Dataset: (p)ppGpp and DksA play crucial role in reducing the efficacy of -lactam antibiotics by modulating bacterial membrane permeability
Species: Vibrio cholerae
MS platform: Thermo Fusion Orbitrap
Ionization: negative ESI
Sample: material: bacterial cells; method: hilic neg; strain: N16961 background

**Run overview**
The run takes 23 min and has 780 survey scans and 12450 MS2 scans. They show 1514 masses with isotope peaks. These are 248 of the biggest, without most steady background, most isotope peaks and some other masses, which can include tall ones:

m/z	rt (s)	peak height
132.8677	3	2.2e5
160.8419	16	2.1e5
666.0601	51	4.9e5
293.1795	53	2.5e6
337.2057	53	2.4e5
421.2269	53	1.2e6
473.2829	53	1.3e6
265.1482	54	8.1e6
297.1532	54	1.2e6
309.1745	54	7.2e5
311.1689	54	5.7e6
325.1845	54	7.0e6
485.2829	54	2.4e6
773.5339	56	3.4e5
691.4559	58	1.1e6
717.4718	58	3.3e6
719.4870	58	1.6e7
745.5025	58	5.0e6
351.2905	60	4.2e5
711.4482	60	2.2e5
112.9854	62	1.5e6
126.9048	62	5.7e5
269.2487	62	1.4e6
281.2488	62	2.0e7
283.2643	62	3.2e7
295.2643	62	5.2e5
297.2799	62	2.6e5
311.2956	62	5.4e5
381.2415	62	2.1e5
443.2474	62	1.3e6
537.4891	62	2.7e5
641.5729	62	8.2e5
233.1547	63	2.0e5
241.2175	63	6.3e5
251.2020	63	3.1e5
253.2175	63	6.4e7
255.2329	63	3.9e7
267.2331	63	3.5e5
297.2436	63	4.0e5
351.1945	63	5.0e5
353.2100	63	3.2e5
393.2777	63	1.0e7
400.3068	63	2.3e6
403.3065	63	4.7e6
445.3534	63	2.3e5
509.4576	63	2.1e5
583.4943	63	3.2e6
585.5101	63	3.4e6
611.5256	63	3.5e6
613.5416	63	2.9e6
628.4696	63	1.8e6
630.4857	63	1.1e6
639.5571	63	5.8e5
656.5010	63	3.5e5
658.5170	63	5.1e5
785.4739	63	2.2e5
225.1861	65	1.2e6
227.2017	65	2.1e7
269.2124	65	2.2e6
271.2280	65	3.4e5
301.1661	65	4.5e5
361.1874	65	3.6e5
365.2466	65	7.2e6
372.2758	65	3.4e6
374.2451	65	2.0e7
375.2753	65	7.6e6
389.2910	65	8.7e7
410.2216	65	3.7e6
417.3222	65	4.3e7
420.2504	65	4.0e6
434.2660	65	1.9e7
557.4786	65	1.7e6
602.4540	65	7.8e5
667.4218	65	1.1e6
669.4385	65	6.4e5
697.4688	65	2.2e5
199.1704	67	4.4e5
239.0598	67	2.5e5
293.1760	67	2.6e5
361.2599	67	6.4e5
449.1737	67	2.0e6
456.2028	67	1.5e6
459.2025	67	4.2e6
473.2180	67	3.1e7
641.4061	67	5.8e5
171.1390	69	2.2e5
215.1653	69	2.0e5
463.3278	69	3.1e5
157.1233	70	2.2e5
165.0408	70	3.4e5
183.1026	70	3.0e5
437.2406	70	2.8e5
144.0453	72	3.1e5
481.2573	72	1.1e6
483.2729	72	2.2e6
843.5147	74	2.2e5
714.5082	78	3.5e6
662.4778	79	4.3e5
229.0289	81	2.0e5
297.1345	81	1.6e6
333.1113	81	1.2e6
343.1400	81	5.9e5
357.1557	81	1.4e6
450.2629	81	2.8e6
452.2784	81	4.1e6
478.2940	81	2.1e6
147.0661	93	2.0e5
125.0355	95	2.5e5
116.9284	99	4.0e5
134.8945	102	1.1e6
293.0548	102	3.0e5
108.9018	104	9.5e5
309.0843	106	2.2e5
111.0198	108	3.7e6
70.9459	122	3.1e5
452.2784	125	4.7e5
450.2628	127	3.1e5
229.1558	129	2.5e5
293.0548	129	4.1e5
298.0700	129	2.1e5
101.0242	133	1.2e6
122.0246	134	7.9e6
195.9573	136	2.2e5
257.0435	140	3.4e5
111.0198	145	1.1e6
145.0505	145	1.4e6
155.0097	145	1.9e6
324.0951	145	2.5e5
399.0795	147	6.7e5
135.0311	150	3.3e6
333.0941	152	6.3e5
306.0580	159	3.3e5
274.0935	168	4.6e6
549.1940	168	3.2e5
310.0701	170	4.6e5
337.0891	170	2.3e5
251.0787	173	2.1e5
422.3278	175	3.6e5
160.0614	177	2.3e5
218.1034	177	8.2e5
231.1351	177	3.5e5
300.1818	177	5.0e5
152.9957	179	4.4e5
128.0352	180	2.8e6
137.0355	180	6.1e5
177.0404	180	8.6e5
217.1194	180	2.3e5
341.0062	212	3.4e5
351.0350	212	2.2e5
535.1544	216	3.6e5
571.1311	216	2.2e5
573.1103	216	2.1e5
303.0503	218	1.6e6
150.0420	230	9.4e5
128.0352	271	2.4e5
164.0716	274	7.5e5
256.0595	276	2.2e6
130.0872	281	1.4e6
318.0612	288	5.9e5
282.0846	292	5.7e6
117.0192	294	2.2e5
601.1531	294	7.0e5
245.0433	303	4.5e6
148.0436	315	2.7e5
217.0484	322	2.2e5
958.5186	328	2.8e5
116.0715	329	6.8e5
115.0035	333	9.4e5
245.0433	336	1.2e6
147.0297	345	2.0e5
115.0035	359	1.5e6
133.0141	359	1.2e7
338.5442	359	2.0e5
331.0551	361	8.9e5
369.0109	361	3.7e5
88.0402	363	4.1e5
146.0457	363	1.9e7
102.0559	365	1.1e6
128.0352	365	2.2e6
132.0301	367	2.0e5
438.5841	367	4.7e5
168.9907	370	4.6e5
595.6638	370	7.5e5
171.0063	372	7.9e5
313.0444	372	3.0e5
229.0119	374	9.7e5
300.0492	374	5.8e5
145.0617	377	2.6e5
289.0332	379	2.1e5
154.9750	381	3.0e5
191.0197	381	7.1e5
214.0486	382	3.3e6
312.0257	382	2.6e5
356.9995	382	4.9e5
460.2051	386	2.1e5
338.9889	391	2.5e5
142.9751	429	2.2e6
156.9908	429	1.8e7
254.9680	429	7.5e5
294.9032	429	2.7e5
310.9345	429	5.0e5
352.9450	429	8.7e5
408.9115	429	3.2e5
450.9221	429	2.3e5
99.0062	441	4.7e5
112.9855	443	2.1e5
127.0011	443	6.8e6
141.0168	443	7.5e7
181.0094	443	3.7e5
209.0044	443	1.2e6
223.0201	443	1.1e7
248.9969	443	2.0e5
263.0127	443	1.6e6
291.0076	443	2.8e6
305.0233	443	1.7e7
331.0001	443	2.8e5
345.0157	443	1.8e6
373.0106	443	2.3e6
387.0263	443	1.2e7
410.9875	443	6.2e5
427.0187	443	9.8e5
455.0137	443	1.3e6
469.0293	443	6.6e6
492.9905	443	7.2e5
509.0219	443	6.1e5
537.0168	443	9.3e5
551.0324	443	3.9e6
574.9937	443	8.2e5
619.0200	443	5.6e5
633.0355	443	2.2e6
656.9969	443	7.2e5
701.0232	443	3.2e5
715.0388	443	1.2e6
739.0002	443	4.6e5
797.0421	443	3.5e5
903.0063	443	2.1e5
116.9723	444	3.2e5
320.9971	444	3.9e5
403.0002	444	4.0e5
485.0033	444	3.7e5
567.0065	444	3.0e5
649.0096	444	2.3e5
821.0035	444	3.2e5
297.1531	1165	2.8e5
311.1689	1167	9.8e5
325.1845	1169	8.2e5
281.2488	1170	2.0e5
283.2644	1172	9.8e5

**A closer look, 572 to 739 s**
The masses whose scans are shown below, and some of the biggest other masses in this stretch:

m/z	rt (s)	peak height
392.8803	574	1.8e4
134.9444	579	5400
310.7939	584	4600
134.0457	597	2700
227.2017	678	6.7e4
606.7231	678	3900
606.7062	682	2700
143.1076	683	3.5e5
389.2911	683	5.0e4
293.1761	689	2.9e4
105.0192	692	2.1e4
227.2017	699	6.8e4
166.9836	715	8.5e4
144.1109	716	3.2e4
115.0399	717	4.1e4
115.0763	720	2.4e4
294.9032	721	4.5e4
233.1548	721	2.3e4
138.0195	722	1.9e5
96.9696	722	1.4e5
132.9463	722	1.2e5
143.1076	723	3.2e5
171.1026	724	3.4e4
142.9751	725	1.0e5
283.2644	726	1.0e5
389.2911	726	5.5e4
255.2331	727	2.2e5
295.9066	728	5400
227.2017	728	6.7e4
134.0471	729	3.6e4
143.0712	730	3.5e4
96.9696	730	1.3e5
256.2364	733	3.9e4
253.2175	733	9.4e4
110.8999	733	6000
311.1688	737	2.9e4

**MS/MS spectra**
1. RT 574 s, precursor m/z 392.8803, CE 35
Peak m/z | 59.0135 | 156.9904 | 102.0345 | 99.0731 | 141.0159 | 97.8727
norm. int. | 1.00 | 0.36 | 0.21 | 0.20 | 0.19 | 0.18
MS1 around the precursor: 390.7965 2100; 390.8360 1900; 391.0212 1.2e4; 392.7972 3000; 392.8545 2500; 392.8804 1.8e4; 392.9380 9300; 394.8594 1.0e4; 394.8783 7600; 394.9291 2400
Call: Not annotated.

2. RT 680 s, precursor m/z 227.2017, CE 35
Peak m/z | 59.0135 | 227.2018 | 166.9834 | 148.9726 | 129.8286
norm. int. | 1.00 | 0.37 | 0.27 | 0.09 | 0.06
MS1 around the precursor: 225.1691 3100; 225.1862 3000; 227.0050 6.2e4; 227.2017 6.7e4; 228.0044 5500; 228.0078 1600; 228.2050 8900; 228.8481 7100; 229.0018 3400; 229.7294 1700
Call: Likely formula C14H28O2 ([M-H]-, ion C14H27O2-). Estimated probability 0.94.
Possible structures for C14H28O2 [M-H]- (probability): Dodecyl acetate, CCCCCCCCCCCCOC(C)=O, p=11% | Myristic acid, CCCCCCCCCCCCCC(=O)O, p=10% | none of these, p=79%
Fragment ions: 59.0135: C2H3O2- (loss of C12H24) | 227.2018: C14H27O2- (precursor)

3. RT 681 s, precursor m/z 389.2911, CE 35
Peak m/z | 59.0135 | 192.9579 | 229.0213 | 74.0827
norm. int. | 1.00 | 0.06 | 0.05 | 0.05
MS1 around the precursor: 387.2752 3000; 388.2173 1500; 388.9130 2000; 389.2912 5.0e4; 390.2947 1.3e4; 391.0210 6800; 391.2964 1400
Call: Composition C21H41O6-; not identified further. Estimated probability 0.94.
Fragment ions: 59.0135: C2H3O2-

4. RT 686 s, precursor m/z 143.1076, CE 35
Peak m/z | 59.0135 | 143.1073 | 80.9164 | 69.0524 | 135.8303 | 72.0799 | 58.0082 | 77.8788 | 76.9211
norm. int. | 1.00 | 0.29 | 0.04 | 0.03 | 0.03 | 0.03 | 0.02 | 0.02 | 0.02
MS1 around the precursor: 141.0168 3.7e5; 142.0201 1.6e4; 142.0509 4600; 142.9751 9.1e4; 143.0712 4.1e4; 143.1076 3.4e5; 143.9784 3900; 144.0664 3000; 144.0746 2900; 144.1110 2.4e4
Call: Likely formula C8H16O2 ([M-H]-, ion C8H15O2-). Estimated probability 0.96.
Possible structures for C8H16O2 [M-H]- (probability): Hexyl acetate, CCCCCCOC(C)=O, p=25% | none of these, p=75%
Fragment ions: 59.0135: C2H3O2- (loss of C6H12) | 143.1073: C8H15O2- (precursor)

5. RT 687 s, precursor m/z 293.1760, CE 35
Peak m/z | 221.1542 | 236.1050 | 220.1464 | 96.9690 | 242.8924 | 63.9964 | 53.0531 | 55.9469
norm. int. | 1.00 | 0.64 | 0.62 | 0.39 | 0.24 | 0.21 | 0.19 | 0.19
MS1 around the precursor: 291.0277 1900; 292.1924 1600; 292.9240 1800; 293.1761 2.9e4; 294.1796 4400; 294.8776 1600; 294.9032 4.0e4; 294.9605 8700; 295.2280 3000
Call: Composition C17H25O4-; not identified further. Estimated probability 1.00.
Fragment ions: 220.1464: C14H20O2-• | 221.1542: C14H21O2- (loss of C3H4O2) | 236.1050: C13H16O4-•

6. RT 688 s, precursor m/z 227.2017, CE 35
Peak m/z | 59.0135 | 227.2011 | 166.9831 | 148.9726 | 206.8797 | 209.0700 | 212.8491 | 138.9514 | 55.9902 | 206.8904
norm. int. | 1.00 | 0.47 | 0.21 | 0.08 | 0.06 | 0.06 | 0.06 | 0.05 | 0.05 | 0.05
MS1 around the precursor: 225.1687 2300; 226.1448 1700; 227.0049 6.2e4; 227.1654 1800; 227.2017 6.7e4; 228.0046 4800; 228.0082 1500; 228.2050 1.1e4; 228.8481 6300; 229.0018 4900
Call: Likely formula C14H28O2 ([M-H]-, ion C14H27O2-). Estimated probability 0.92. Likely class: Fatty Acyls.
Possible structures for C14H28O2 [M-H]- (probability): Dodecyl acetate, CCCCCCCCCCCCOC(C)=O, p=11% | Myristic acid, CCCCCCCCCCCCCC(=O)O, p=10% | none of these, p=79%
Fragment ions: 59.0135: C2H3O2- (loss of C12H24) | 227.2011: C14H27O2- (precursor)

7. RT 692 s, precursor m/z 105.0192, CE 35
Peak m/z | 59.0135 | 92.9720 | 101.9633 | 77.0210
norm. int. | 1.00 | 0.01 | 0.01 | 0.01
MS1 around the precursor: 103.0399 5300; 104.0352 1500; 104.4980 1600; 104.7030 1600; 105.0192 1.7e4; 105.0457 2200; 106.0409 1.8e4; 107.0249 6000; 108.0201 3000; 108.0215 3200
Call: Composition C3H5O4-; not identified further. Estimated probability 1.00.
Fragment ions: 59.0135: C2H3O2- (loss of CH2O2)

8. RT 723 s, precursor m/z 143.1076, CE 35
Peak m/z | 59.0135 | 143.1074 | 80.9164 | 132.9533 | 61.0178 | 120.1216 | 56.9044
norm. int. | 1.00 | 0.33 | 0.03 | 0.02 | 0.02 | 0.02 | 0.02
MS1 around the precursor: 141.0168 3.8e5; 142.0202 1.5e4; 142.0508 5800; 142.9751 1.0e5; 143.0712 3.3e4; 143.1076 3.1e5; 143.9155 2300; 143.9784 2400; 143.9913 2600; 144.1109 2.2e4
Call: Likely formula C8H16O2 ([M-H]-, ion C8H15O2-). Estimated probability 0.85.
Possible structures for C8H16O2 [M-H]- (probability): octanoate, CCCCCCCC(=O)O, p=27% | Hexyl acetate, CCCCCCOC(C)=O, p=6% | none of these, p=67%
Fragment ions: 59.0135: C2H3O2- (loss of C6H12) | 143.1074: C8H15O2- (precursor)

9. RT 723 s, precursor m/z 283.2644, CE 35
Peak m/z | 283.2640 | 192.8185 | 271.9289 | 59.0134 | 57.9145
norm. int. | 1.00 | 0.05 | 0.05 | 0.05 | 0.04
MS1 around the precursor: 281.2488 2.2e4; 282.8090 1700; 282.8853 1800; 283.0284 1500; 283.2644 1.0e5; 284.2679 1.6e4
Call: Best ion formula, uncertain: C18H35O2-.

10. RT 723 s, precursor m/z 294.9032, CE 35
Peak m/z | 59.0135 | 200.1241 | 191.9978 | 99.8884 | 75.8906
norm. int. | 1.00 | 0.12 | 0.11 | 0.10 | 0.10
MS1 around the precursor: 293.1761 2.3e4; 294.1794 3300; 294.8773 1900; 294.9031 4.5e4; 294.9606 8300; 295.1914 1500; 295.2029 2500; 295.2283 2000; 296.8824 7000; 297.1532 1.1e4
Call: Reads as salt cluster ion (C4H6O8ClK2-). This scan alone may not settle the call. Estimated probability 0.94.

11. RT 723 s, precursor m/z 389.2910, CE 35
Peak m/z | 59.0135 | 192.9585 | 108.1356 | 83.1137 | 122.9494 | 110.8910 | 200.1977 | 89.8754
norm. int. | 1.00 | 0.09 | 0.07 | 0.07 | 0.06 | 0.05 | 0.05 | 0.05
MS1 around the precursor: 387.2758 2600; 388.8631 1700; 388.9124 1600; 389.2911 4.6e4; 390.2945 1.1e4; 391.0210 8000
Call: Best ion formula, uncertain: C21H41O6-. Estimated probability 0.89.
Fragment ions: 59.0135: C2H3O2-

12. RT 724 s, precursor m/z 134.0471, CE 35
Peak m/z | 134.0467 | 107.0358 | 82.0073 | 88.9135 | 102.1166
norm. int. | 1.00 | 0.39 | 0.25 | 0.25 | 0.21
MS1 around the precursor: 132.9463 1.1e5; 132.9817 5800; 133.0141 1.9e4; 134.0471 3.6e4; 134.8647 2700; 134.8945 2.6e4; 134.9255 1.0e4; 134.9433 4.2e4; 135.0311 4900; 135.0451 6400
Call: Composition C5H4N5-; not identified further.

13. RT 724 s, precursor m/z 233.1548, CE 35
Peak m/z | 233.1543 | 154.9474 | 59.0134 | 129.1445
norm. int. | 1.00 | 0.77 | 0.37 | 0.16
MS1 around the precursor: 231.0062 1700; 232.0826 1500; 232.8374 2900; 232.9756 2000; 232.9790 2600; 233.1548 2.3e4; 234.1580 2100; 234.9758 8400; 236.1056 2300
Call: Best ion formula, uncertain: C15H21O2-.

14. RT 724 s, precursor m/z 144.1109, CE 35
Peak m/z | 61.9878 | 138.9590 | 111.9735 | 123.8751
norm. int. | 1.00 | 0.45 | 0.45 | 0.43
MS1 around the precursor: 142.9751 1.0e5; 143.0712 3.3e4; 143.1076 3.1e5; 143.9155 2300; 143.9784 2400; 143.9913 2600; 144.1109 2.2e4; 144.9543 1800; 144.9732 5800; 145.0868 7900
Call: Best ion formula, uncertain: C8H15O2-. The selected precursor is its M+1 isotope peak.

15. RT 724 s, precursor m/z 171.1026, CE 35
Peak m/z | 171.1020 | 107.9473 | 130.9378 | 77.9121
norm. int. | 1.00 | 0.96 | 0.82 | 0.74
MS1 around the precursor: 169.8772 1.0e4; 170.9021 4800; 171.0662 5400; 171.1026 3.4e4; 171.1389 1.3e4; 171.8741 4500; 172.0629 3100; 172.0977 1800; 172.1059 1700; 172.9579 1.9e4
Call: Best ion formula, uncertain: C9H15O3-. Much of the strong signal is not assigned to this ion.

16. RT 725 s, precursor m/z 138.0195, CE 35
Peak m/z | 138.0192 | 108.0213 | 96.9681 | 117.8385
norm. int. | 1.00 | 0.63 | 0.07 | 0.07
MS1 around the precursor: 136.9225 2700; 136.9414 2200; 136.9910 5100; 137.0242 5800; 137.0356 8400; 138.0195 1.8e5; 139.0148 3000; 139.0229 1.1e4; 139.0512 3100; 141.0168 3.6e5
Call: Likely formula C6H5NO3 ([M-H]-, ion C6H4NO3-).

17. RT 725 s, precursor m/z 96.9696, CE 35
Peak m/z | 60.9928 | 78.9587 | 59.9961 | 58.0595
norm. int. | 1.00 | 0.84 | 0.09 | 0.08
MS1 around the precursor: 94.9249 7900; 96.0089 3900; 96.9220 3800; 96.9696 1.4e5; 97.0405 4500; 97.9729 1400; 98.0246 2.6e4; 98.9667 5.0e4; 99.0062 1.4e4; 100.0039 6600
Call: Likely formula CH3ClO3 ([M-H]-, ion CH2ClO3-). This scan alone may not settle the call. Estimated probability 0.78.
Possible structures (probability): chloromethanetriol, OC(O)(O)Cl as [M-H]-, p=23% | Carbonic acid, O=C(O)O as [M+Cl]-, p=6% | none of these, p=71%
Fragment ions: 60.9928: CHO3- (loss of HCl) | 78.9587: CClO2- (loss of H2O)

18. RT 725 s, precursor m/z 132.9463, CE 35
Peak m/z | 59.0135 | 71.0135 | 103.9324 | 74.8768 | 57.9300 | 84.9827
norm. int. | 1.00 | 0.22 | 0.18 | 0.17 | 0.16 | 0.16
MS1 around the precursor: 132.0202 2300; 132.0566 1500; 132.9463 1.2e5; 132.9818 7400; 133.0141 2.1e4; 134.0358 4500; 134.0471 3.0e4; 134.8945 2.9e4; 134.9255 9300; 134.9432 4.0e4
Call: Unknown.

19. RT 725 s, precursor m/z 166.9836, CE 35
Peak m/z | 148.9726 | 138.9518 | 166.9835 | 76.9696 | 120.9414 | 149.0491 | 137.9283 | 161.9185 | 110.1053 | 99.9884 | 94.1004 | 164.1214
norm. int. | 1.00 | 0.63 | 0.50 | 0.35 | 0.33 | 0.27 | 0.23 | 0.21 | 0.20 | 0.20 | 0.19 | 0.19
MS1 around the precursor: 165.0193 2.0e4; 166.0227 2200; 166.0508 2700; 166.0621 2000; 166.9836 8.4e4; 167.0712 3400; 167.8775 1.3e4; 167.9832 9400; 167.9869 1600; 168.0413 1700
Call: Reads as inorganic or metal-containing ion. Estimated probability 0.80.

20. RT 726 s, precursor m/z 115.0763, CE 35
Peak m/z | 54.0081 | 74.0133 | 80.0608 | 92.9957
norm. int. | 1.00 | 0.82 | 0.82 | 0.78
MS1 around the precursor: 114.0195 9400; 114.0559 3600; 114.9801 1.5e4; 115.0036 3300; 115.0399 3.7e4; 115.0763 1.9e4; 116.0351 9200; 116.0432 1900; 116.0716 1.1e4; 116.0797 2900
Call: Best ion formula, uncertain: C6H11O2-. This scan alone may not settle the call. Much of the strong signal is not assigned to this ion. The spectrum may be mixed.

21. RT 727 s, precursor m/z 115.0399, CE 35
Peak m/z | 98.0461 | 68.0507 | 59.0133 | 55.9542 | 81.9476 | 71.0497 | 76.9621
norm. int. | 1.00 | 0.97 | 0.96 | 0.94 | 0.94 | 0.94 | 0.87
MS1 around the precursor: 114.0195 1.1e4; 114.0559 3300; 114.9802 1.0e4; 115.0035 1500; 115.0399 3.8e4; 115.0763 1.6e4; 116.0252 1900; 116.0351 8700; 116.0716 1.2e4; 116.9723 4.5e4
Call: Best ion formula, uncertain: C5H7O3-. Much of the strong signal is not assigned to this ion.

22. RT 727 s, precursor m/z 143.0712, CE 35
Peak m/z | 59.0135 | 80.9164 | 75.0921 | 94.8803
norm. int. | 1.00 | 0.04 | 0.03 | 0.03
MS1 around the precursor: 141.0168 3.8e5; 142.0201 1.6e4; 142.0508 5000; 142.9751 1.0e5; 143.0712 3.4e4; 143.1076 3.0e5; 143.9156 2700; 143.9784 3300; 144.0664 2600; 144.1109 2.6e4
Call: Likely formula C7H12O3 ([M-H]-, ion C7H11O3-). Estimated probability 0.86. The spectrum may be mixed.
Fragment ions: 59.0135: C2H3O2- (loss of C5H8O)

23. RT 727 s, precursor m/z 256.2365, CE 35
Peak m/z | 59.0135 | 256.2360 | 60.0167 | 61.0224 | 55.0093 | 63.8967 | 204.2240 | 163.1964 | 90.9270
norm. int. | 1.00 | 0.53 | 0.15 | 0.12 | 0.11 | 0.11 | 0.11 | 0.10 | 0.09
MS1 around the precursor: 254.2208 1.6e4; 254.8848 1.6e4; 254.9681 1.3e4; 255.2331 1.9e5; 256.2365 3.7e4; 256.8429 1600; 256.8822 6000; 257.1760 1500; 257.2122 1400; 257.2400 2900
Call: Likely formula C16H32O2 ([M-H]-, ion C16H31O2-). The selected precursor is its M+1 isotope peak. Estimated probability 0.86.

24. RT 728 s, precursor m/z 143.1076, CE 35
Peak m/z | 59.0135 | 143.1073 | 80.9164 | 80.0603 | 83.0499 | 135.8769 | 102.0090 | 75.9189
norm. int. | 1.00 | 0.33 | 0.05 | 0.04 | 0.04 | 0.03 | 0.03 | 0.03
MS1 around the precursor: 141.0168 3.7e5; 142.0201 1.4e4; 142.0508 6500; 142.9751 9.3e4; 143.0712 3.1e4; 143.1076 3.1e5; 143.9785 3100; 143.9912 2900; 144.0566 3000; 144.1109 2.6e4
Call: Likely formula C8H16O2 ([M-H]-, ion C8H15O2-). Estimated probability 0.75.
Possible structures for C8H16O2 [M-H]- (probability): Hexyl acetate, CCCCCCOC(C)=O, p=15% | Methyl heptanoate, CCCCCCC(=O)OC, p=11% | 3,3-dimethylhexanoic acid, CCCC(C)(C)CC(=O)O, p=6% | Isopropyl isovalerate, CC(C)CC(=O)OC(C)C, p=5% | octanoate, CCCCCCCC(=O)O, p=5% | none of these, p=58%
Fragment ions: 59.0135: C2H3O2- (loss of C6H12) | 143.1073: C8H15O2- (precursor)

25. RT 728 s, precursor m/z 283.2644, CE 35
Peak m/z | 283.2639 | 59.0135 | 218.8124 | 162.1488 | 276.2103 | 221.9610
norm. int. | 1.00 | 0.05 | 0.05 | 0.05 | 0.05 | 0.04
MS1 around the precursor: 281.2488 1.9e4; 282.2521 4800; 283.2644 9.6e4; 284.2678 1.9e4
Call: Likely formula C18H36O2 ([M-H]-, ion C18H35O2-).

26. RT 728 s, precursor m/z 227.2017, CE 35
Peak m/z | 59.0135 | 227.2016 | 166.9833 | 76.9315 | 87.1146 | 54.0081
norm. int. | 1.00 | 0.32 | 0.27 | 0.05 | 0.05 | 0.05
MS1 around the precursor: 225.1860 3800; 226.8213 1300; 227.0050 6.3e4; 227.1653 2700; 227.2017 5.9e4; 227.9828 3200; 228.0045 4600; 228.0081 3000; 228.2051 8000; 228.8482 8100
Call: Likely formula C14H28O2 ([M-H]-, ion C14H27O2-). Estimated probability 0.75. The spectrum may be mixed.
Possible structures for C14H28O2 [M-H]- (probability): Dodecyl acetate, CCCCCCCCCCCCOC(C)=O, p=25% | none of these, p=75%
Fragment ions: 59.0135: C2H3O2- (loss of C12H24) | 227.2016: C14H27O2- (precursor)

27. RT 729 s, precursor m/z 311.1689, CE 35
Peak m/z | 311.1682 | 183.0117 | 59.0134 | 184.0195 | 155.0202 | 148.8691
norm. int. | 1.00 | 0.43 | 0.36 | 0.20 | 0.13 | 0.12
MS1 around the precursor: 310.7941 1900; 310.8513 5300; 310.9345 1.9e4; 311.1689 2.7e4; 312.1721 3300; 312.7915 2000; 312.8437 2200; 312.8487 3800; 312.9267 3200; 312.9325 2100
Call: Best ion formula, uncertain: C17H27O3S-. This scan alone may not settle the call. Estimated probability 0.80.
Fragment ions: 59.0134: C2H3O2- | 183.0117: C8H7O3S- (loss of C9H20) | 184.0195: C8H8O3S-• | 311.1682: C17H27O3S- (precursor)

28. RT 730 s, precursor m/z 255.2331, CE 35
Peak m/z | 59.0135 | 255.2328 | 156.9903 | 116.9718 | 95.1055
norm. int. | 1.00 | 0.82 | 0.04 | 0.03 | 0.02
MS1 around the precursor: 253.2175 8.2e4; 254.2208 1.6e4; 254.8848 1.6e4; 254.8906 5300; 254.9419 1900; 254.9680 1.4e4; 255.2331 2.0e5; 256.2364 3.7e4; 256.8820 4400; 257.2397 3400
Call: Likely formula C16H32O2 ([M-H]-, ion C16H31O2-). Estimated probability 0.79.
Possible structures for C16H32O2 [M-H]- (probability): Palmitic acid, CCCCCCCCCCCCCCCC(=O)O, p=35% | Tetradecyl acetate, CCCCCCCCCCCCCCOC(C)=O, p=11% | none of these, p=54%
Fragment ions: 59.0135: C2H3O2- (loss of C14H28) | 255.2328: C16H31O2- (precursor)

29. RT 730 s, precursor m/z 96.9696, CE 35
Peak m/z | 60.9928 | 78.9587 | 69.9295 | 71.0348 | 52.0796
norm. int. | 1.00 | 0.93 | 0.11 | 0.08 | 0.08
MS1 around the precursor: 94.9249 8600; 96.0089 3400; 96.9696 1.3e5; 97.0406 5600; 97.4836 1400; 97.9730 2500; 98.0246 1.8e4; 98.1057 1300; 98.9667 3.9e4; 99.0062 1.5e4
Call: Likely formula CH3ClO3 ([M-H]-, ion CH2ClO3-). This scan alone may not settle the call. Estimated probability 0.78.
Possible structures (probability): chloromethanetriol, OC(O)(O)Cl as [M-H]-, p=23% | Carbonic acid, O=C(O)O as [M+Cl]-, p=6% | none of these, p=71%
Fragment ions: 60.9928: CHO3- (loss of HCl) | 78.9587: CClO2- (loss of H2O)

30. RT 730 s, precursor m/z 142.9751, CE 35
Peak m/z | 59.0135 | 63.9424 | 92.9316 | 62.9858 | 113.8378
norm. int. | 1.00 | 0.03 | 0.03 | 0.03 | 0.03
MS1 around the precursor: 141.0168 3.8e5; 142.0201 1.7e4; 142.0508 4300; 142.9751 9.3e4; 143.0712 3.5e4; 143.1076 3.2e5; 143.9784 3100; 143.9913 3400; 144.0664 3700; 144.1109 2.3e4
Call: Best ion formula, uncertain: C2H4ClO5-. Another ion of the same compound would help confirm this. Estimated probability 0.83. The spectrum may be mixed.

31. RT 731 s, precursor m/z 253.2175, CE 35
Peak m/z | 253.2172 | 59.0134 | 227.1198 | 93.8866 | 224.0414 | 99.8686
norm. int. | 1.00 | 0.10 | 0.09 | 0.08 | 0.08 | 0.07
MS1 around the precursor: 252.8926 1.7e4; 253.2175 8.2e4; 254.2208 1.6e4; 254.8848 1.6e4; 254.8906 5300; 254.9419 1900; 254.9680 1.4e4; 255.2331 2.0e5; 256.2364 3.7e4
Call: Best ion formula, uncertain: C16H29O2-.

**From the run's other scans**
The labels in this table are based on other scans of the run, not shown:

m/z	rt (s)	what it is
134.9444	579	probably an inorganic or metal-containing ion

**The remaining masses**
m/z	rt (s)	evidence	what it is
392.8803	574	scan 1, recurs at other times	no label (perhaps background, or a peak's tail)
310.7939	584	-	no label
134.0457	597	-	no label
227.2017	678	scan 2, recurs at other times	probably C14H28O2 [M-H]- (perhaps background, or a peak's tail)
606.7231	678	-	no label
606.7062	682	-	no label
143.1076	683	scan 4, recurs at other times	probably C8H16O2 [M-H]- (perhaps background, or a peak's tail)
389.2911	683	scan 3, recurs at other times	C21H41O6- (perhaps background, or a peak's tail)
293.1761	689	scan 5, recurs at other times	C17H25O4- (perhaps background, or a peak's tail)
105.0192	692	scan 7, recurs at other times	C3H5O4- (perhaps background, or a peak's tail)
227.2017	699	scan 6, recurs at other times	probably C14H28O2 [M-H]- (perhaps background, or a peak's tail)
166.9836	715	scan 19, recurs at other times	probably an inorganic or metal-containing ion (perhaps background, or a peak's tail)
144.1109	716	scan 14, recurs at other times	perhaps an isotope peak of C8H15O2- (perhaps background, or a peak's tail)
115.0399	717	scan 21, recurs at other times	tentatively C5H7O3- (the spectrum may be mixed) (perhaps background, or a peak's tail)
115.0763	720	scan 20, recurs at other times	tentatively C6H11O2- (the spectrum may be mixed) (perhaps background, or a peak's tail)
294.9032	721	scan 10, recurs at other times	probably a salt cluster ion (perhaps background, or a peak's tail)
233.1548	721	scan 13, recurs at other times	tentatively C15H21O2- (perhaps background, or a peak's tail)
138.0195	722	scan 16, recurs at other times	probably C6H5NO3 [M-H]- (perhaps background, or a peak's tail)
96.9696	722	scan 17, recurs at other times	probably CH3ClO3 [M-H]- (perhaps background, or a peak's tail)
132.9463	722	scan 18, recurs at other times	no label (perhaps background, or a peak's tail)
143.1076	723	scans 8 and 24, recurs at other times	probably C8H16O2 [M-H]- (perhaps background, or a peak's tail)
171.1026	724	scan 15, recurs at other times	tentatively C9H15O3- (the spectrum may be mixed) (perhaps background, or a peak's tail)
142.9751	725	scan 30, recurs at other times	tentatively C2H4ClO5- (the spectrum may be mixed) (perhaps background, or a peak's tail)
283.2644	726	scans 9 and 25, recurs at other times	probably C18H36O2 [M-H]- (perhaps background, or a peak's tail)
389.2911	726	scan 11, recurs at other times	tentatively C21H41O6- (perhaps background, or a peak's tail)
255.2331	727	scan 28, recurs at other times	probably C16H32O2 [M-H]- (perhaps background, or a peak's tail)
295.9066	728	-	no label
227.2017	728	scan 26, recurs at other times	probably C14H28O2 [M-H]- (the spectrum may be mixed) (perhaps background, or a peak's tail)
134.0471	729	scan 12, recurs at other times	probably C5H4N5- (perhaps background, or a peak's tail)
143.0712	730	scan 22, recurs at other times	probably C7H12O3 [M-H]- (the spectrum may be mixed) (perhaps background, or a peak's tail)
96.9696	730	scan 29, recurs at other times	probably CH3ClO3 [M-H]- (perhaps background, or a peak's tail)
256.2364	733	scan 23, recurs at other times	perhaps an isotope peak of C16H31O2- (perhaps background, or a peak's tail)
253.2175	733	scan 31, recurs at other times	tentatively C16H29O2- (perhaps background, or a peak's tail)
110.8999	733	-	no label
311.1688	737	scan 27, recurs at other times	tentatively C17H27O3S- (perhaps background, or a peak's tail)